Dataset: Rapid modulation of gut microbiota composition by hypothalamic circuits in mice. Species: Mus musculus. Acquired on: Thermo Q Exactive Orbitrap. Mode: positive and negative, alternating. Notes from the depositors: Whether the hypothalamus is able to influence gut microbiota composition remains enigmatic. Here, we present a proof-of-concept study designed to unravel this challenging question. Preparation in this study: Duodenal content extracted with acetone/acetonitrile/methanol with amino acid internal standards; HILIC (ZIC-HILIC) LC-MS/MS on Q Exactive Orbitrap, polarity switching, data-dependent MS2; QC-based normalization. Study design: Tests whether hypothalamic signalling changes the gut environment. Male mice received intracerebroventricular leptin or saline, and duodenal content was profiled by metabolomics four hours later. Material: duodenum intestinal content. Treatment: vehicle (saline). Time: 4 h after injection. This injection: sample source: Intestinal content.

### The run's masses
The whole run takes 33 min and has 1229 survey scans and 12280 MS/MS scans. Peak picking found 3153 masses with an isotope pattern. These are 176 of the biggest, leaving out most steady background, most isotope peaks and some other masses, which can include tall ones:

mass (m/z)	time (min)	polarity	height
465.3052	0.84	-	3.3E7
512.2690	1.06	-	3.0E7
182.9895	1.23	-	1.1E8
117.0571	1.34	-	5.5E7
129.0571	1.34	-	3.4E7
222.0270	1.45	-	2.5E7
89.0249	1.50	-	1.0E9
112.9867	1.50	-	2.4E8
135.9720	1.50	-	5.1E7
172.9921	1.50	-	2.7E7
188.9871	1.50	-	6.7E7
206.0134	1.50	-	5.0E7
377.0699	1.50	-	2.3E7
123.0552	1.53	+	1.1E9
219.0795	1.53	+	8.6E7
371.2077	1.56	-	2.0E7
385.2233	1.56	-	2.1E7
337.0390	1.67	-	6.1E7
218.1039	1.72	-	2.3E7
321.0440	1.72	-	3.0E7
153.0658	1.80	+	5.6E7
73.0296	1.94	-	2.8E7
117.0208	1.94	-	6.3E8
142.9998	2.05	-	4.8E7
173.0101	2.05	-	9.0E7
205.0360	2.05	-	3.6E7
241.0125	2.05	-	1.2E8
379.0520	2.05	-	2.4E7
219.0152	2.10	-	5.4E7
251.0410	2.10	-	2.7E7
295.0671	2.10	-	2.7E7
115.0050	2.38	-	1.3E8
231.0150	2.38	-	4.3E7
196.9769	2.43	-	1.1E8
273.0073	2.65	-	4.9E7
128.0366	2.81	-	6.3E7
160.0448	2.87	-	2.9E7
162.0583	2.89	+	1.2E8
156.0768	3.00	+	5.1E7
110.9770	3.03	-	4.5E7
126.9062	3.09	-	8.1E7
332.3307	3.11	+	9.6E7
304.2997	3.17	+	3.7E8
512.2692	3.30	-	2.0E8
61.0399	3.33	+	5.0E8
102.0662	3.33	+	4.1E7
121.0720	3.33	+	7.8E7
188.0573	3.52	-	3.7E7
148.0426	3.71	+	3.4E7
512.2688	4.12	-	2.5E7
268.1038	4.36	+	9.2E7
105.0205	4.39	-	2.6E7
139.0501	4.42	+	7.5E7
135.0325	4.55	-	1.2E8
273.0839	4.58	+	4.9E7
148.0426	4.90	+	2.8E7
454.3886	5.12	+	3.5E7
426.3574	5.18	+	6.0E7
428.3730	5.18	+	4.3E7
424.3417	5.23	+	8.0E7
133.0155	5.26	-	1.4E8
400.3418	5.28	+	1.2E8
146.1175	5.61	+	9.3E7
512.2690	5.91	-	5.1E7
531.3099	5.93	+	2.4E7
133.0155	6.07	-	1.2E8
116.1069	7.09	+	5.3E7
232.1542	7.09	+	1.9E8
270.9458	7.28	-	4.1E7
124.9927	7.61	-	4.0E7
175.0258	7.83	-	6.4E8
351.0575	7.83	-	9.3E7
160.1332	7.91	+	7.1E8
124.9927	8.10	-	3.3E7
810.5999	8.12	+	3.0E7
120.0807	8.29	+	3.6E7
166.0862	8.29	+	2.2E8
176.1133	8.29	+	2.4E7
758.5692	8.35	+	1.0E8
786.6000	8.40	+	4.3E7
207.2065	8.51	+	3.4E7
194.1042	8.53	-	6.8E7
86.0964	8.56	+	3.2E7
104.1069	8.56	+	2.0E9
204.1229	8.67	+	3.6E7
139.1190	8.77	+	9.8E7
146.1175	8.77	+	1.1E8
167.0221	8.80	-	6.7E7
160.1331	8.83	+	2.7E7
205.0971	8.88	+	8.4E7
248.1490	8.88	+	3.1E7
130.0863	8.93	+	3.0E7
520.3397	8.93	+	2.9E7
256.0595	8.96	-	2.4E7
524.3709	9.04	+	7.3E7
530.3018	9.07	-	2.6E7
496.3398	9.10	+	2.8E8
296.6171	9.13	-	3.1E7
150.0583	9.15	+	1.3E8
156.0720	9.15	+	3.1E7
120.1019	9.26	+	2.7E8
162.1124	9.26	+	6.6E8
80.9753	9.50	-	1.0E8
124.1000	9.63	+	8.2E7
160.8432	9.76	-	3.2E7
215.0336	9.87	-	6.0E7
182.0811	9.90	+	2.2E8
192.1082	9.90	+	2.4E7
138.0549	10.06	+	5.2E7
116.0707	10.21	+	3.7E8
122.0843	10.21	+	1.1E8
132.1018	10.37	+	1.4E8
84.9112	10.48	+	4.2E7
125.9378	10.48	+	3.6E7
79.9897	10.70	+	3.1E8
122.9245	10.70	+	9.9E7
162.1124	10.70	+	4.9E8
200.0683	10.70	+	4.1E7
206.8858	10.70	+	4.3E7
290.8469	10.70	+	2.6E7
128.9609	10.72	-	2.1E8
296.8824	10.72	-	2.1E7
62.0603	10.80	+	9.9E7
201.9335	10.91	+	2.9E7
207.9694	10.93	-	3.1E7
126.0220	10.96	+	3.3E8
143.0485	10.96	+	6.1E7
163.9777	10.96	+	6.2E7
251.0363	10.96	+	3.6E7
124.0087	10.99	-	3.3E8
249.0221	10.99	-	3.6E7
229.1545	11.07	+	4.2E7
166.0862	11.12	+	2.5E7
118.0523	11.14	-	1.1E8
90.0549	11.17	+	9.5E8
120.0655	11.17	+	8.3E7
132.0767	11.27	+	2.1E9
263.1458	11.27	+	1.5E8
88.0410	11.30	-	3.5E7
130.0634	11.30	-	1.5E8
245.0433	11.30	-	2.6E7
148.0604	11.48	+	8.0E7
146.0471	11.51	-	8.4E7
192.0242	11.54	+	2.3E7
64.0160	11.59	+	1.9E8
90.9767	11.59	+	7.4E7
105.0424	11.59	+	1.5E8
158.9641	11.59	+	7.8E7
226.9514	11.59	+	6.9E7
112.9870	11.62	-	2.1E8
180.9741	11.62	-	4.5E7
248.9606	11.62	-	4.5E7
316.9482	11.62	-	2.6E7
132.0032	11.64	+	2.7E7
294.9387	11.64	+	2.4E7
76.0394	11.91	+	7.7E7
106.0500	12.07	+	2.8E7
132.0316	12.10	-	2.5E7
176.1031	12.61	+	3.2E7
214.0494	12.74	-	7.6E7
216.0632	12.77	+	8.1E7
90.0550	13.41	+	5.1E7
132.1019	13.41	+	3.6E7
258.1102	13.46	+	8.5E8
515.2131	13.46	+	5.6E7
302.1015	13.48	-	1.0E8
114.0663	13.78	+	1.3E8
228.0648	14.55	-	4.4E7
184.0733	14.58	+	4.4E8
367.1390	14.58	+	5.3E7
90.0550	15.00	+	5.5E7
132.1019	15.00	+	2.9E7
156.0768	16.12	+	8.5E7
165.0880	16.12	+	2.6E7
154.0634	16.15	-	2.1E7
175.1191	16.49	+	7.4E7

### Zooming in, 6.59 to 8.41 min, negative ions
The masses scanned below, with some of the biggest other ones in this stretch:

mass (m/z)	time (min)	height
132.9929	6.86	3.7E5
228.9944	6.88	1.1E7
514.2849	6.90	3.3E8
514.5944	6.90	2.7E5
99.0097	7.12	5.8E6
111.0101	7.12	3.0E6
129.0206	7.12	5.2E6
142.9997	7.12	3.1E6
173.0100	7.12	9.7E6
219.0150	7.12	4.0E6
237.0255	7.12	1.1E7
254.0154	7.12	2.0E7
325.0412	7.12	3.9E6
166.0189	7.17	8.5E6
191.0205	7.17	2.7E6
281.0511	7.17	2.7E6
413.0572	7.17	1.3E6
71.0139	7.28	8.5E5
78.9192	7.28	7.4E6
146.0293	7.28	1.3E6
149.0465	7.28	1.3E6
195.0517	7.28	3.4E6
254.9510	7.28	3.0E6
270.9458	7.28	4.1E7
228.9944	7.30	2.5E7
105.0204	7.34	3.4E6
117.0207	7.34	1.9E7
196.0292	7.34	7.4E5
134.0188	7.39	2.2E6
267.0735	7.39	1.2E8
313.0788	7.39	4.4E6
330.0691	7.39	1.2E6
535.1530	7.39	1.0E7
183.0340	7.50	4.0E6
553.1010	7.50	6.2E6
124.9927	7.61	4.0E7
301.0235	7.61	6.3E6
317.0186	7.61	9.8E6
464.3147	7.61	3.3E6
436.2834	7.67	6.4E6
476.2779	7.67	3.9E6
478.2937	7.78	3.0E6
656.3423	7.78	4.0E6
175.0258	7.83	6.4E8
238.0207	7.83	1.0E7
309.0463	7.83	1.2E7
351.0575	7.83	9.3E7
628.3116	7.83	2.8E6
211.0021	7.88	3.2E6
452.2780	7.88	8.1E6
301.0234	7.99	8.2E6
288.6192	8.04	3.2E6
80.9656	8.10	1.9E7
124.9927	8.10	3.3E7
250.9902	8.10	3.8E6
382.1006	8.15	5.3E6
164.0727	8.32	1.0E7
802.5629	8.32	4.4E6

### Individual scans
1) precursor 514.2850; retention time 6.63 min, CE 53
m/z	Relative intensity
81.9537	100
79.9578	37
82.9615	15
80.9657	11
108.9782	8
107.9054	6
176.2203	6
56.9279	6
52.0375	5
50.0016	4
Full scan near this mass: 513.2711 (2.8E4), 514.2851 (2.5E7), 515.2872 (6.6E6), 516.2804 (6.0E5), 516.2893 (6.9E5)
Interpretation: Ion formula probably C26H44NO7S-. Much of the strong signal is not assigned to this ion.

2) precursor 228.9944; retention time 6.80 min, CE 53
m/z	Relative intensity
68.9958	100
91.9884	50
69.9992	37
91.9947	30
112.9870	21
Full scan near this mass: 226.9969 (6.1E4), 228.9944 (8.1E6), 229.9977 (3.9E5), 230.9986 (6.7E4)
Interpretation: The ion is C4H3F6O4-. A better scan would help confirm this.

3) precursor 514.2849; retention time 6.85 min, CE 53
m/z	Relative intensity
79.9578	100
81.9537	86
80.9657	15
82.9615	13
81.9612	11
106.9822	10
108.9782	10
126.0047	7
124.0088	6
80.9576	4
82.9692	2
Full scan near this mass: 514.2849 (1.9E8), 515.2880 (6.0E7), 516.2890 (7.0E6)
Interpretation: Likely formula C26H45NO7S ([M-H]-, ion C26H44NO7S-). Confidence 0.85. Likely class: Steroids and steroid derivatives.
Peaks:
m/z 126.0047 CH4NO6-
m/z 80.9657 HO3S-
Candidates for C26H45NO7S [M-H]-, with the chance of each:
taurohyocholic acid, CC(CCC(=O)NCCS(=O)(=O)O)C1CCC2C3C(O)C(O)C4CC(O)CCC4(C)C3CCC12C, p=7%
Taurocholic acid, CC(CCC(=O)NCCS(=O)(=O)O)C1CCC2C3C(O)CC4CC(O)CCC4(C)C3CC(O)C12C, p=6%
CC(CCC(=O)NCCS(=O)(=O)O)C1CCC2C3(O)CCC4CC(O)CCC4(C)C3CC(O)C12C, p=4%
not listed, p=83%

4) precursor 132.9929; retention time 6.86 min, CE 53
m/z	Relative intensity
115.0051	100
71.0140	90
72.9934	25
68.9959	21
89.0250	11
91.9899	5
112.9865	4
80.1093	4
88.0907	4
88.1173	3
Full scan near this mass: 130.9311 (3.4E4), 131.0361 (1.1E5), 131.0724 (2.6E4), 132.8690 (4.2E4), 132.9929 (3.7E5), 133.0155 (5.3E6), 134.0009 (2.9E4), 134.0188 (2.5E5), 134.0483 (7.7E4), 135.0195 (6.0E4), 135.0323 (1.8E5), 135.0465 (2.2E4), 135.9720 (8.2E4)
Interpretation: By mass alone: 71.0140 C3H3O2-. The spectrum may be mixed.

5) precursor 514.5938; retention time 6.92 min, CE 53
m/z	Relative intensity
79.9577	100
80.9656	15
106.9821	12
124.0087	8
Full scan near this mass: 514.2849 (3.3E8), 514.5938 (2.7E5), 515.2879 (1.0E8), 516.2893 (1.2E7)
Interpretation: Likely inorganic or metal-containing ion. Confidence 0.80. The spectrum may be mixed.

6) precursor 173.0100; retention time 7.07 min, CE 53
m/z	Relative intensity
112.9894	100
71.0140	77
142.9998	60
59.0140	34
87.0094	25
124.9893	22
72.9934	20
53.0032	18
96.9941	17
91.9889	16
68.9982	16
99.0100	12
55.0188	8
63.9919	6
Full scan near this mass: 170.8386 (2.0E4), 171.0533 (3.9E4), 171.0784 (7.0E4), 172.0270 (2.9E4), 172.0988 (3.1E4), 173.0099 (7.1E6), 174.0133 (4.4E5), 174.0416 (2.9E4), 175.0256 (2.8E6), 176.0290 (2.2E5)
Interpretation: The ion is C6H5O6-.

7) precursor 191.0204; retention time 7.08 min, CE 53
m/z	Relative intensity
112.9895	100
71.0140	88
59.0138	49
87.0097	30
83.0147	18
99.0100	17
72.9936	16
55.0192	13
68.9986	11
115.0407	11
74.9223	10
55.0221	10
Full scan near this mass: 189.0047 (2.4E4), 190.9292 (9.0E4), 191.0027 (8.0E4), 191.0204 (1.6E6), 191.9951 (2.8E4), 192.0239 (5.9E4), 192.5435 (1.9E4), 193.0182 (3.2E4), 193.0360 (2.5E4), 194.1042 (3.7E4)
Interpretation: Ion formula probably C6H7O7-. A better scan would help confirm this. Confidence 0.89.
Peaks:
m/z 87.0097 C3H3O3- (loss of C3H4O4)
m/z 83.0147 C4H3O2- (loss of C2H4O5)
m/z 72.9936 C2HO3- (loss of C4H6O4)
m/z 71.0140 C3H3O2- (loss of C3H4O5)
m/z 68.9986 C3HO2- (loss of C3H6O5)
m/z 59.0138 C2H3O2- (loss of C4H4O5)
m/z 55.0192 C3H3O- (loss of C3H4O6)

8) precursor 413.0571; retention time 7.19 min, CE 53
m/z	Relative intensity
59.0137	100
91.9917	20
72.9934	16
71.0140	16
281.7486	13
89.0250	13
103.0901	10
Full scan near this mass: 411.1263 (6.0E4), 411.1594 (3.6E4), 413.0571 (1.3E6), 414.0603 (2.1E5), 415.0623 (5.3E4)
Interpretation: By mass alone: 89.0250 C3H5O3-, 72.9934 C2HO3-, 71.0140 C3H3O2-, 59.0137 C2H3O2-.

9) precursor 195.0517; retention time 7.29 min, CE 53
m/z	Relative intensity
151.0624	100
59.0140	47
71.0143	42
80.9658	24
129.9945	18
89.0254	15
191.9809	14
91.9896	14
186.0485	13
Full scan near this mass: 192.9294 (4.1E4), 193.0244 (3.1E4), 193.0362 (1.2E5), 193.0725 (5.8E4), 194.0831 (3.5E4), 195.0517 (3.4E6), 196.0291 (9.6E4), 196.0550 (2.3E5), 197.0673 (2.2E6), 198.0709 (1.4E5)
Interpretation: Tentative formulas, best first: C7H15O2S2- 0.36. Precursor loses CO2 to 151.0624. By mass alone: 151.0624 C6H7N4O-, 71.0143 C3H3O2-, 59.0140 C2H3O2-.

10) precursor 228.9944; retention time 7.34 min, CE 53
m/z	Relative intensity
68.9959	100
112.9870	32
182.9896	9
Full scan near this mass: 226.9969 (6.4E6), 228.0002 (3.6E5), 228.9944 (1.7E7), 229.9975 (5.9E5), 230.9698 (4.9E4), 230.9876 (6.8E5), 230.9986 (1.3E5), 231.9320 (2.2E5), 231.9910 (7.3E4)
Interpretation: The ion is C4H3F6O4-. Confidence 0.99. Likely class: Organooxygen compounds.
Peaks:
m/z 182.9896 C3HF6O2- (loss of CH2O2)
m/z 68.9959 CF3- (loss of C3H3F3O4)

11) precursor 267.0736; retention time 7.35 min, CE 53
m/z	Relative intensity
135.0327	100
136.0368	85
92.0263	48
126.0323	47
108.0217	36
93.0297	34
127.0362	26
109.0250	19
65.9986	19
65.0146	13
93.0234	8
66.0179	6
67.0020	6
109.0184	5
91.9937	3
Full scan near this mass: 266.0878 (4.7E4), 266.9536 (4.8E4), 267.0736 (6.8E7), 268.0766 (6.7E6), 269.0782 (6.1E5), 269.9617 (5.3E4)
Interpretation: [M-H]- of C10H12N4O5, probably Inosine, O=c1nc[nH]c2c1ncn2C1OC(CO)C(O)C1O. Confidence 0.72.
Peaks:
m/z 135.0327 C7H5NO2-•
m/z 126.0323 C6H6O3-•
m/z 108.0217 C6H4O2-•
m/z 92.0263 C4H2N3- (loss of C6H9NO5)
m/z 65.9986 C3NO-
m/z 65.0146 C3HN2-
Candidates for C10H12N4O5 [M-H]-, with the chance of each:
Inosine, O=c1nc[nH]c2c1ncn2C1OC(CO)C(O)C1O, p=72%
2-(hydroxymethyl)-5-(7H-purin-6-yloxy)oxolane-3,4-diol, OCC1OC(Oc2ncnc3nc[nH]c23)C(O)C1O, p=4%
not listed, p=24%

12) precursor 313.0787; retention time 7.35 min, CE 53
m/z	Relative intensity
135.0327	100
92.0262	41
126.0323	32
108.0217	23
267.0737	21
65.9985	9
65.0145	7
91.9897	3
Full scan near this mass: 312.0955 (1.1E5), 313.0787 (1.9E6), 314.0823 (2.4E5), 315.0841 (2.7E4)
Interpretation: Comes out with scan 11, and the two masses fit one molecule, C10H12N4O5, as [M-H]- there and [M+HCOO]- here. So this ion is probably C11H13N4O7-.
Peaks:
m/z 267.0737 C10H11N4O5- (loss of CH2O2)
m/z 135.0327 C7H5NO2-•
m/z 126.0323 C6H6O3-•
m/z 108.0217 C6H4O2-•
m/z 92.0262 C4H2N3-
m/z 65.9985 C3NO-
m/z 65.0145 C3HN2-

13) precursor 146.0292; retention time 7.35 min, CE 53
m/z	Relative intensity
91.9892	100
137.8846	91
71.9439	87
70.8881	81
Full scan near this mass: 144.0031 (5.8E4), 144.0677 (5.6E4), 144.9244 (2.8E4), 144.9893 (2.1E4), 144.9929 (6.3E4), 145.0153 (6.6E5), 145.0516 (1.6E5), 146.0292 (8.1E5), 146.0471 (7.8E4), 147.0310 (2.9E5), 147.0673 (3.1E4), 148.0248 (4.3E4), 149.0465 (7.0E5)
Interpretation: Likely inorganic or metal-containing ion. Confidence 0.65.

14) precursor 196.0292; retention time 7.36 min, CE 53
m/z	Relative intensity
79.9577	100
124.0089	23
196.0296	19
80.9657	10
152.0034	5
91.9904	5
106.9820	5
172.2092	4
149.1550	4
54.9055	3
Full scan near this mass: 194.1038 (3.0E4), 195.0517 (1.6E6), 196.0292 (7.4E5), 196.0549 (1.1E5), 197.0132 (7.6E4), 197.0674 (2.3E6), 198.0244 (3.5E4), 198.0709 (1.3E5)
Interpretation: Likely formula C5H11NO5S ([M-H]-, ion C5H10NO5S-). Confidence 0.90. Likely class: Organic sulfonic acids and derivatives.
Peaks:
m/z 196.0296 C5H10NO5S- (precursor)
m/z 152.0034 C3H6NO4S- (loss of C2H4O)
m/z 80.9657 HO3S- (loss of C5H9NO2)
Candidates for C5H11NO5S [M-H]-, with the chance of each:
2-(2-hydroxypropanoylamino)ethanesulfonic acid, CC(O)C(=O)NCCS(=O)(=O)O (in silico), p=23%
not listed, p=77%

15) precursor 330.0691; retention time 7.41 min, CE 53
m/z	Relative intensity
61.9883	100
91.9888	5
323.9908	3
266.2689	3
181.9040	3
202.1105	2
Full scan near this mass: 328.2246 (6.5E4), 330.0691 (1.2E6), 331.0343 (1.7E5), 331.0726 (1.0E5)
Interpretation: Appears at about the same time as scan 11, and the two masses fit one molecule, C10H12N4O5, as [M-H]- there and [M+NO3]- here. Going by this scan only: No annotation.

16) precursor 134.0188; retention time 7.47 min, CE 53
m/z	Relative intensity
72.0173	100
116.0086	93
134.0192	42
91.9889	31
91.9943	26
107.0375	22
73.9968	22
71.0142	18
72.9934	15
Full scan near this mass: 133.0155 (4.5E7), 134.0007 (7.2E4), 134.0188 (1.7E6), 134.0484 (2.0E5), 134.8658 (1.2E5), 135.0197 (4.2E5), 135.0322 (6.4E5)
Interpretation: Ion formula probably C5HN4O-. What was isolated is the M+1 isotope of that ion.

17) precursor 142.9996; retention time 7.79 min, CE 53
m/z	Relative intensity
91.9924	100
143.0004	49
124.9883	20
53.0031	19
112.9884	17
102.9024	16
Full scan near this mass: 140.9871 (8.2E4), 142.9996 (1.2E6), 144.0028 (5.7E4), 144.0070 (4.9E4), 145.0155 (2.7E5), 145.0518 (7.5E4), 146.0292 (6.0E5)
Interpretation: Precursor loses H2O to 124.9883, CH2O to 112.9884.

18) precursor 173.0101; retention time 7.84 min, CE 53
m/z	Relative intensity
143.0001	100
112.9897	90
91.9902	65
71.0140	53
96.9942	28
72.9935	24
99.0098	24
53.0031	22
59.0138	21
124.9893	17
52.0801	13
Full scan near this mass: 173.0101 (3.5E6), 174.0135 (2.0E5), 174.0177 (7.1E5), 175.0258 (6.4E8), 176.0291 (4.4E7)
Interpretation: The ion is C6H5O6-. Confidence 0.92.
Peaks:
m/z 99.0098 C4H3O3- (loss of C2H2O3)
m/z 96.9942 C4HO3- (loss of C2H4O3)
m/z 72.9935 C2HO3- (loss of C4H4O3)
m/z 71.0140 C3H3O2- (loss of C3H2O4)
m/z 59.0138 C2H3O2- (loss of C4H2O4)
m/z 53.0031 C3HO- (loss of C3H4O5)

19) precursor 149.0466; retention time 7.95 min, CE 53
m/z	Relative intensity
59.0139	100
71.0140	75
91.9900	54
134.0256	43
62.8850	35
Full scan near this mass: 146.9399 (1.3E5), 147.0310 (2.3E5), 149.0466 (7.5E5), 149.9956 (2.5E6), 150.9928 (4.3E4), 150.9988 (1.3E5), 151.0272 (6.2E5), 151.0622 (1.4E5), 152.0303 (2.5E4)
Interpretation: Ion formula probably C5H9O5-. Confidence 0.70.
Peaks:
m/z 71.0140 C3H3O2- (loss of C2H6O3)
m/z 59.0139 C2H3O2- (loss of C3H6O3)

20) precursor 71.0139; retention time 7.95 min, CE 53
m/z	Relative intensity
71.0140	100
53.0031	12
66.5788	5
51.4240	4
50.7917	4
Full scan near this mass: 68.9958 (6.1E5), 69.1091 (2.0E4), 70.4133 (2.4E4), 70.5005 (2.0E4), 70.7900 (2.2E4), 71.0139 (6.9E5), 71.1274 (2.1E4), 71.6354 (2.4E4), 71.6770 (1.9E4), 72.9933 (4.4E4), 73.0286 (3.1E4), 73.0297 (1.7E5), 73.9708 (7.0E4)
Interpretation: Ion formula probably C3H3O2-. A better scan would help confirm this.

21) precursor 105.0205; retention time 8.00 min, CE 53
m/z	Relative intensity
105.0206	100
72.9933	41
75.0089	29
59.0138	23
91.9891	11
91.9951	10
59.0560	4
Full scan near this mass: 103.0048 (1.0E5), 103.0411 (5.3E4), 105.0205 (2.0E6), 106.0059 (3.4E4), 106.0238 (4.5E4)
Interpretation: Precursor loses CH2O to 75.0089, CH4O to 72.9933. By mass alone: 75.0089 C2H3O3-, 72.9933 C2HO3-, 59.0138 C2H3O2-.

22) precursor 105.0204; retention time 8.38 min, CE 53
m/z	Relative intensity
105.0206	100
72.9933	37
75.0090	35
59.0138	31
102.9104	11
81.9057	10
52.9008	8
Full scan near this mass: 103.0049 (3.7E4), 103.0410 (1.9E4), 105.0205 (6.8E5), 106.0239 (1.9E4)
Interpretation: Precursor loses CH2O to 75.0090, CH4O to 72.9933. By mass alone: 75.0090 C2H3O3-, 72.9933 C2HO3-, 59.0138 C2H3O2-.

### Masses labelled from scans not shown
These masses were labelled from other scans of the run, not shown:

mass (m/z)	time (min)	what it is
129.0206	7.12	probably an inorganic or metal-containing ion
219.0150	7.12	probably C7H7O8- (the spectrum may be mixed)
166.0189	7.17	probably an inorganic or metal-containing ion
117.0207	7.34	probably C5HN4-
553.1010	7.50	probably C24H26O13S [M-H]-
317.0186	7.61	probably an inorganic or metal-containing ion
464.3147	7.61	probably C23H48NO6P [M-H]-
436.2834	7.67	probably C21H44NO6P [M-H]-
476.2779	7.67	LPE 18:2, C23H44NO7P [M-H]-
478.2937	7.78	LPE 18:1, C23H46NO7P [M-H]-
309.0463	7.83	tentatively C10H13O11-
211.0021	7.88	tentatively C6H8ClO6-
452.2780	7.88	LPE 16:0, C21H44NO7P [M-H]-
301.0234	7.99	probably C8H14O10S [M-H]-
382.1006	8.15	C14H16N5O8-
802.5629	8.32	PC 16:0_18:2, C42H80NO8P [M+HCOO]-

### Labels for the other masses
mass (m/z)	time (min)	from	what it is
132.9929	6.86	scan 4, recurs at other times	unlabelled (perhaps background, or a peak's tail)
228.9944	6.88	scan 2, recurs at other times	probably C4H3F6O4- (perhaps background, or a peak's tail)
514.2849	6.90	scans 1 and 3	probably C26H45NO7S [M-H]-
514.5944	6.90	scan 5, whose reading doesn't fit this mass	unlabelled
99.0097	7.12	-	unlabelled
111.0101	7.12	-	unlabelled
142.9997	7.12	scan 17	unlabelled
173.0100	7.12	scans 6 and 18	probably C6H5O6-
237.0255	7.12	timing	probably [M+HCOO]- of the molecule that gives 191.0205 (tentatively C6H8O7)
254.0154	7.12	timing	probably [M+NO3]- of the molecule that gives 191.0205 (tentatively C6H8O7)
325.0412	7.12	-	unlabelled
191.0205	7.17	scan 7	tentatively C6H7O7-, which with 237.0255 and 254.0154 fits [M-H]- of C6H8O7
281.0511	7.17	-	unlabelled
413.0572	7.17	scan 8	unlabelled
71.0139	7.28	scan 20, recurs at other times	tentatively C3H3O2- (perhaps background, or a peak's tail)
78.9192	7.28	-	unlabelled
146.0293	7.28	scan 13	probably an inorganic or metal-containing ion
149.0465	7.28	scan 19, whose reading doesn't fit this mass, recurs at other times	unlabelled (perhaps background, or a peak's tail)
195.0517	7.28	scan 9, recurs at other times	unlabelled (perhaps background, or a peak's tail)
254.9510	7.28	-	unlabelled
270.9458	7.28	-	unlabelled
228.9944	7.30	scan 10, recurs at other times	C4H3F6O4- (perhaps background, or a peak's tail)
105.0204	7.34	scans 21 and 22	unlabelled
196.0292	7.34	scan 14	probably C5H11NO5S [M-H]-
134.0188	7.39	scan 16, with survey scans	probably an isotope peak of 133.0155
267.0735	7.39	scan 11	likely Inosine, C10H12N4O5 [M-H]-
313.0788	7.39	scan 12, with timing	probably [M+HCOO]- of the molecule that gives 267.0735 (likely Inosine)
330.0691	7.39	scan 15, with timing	probably [M+NO3]- of the molecule that gives 267.0735 (likely Inosine)
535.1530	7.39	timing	probably [2M-H]- of the molecule that gives 267.0735 (likely Inosine)
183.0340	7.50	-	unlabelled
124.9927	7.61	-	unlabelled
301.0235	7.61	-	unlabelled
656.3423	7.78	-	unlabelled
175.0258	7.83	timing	probably [M-H]- of the molecule that gives 211.0021 (tentatively C6H8O6)
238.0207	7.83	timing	probably [M+NO3]- of the molecule that gives 211.0021 (tentatively C6H8O6)
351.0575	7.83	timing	probably [2M-H]- of the molecule that gives 211.0021 (tentatively C6H8O6)
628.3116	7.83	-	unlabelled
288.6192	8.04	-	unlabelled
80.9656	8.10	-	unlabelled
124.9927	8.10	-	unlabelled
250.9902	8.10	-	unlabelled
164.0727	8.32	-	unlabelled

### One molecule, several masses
- At 7.17 min, 3 masses probably come from one molecule, C6H8O7: 191.0205 [M-H]-, 237.0255 [M+HCOO]- and 254.0154 [M+NO3]-.
- At 7.39 min, 4 masses probably come from one molecule, likely Inosine (C10H12N4O5): 267.0735 [M-H]-, 313.0788 [M+HCOO]-, 330.0691 [M+NO3]- and 535.1530 [2M-H]-.
- At 7.88 min, 4 masses probably come from one molecule, C6H8O6: 211.0021 [M+Cl]-, 175.0258 [M-H]-, 238.0207 [M+NO3]- and 351.0575 [2M-H]-.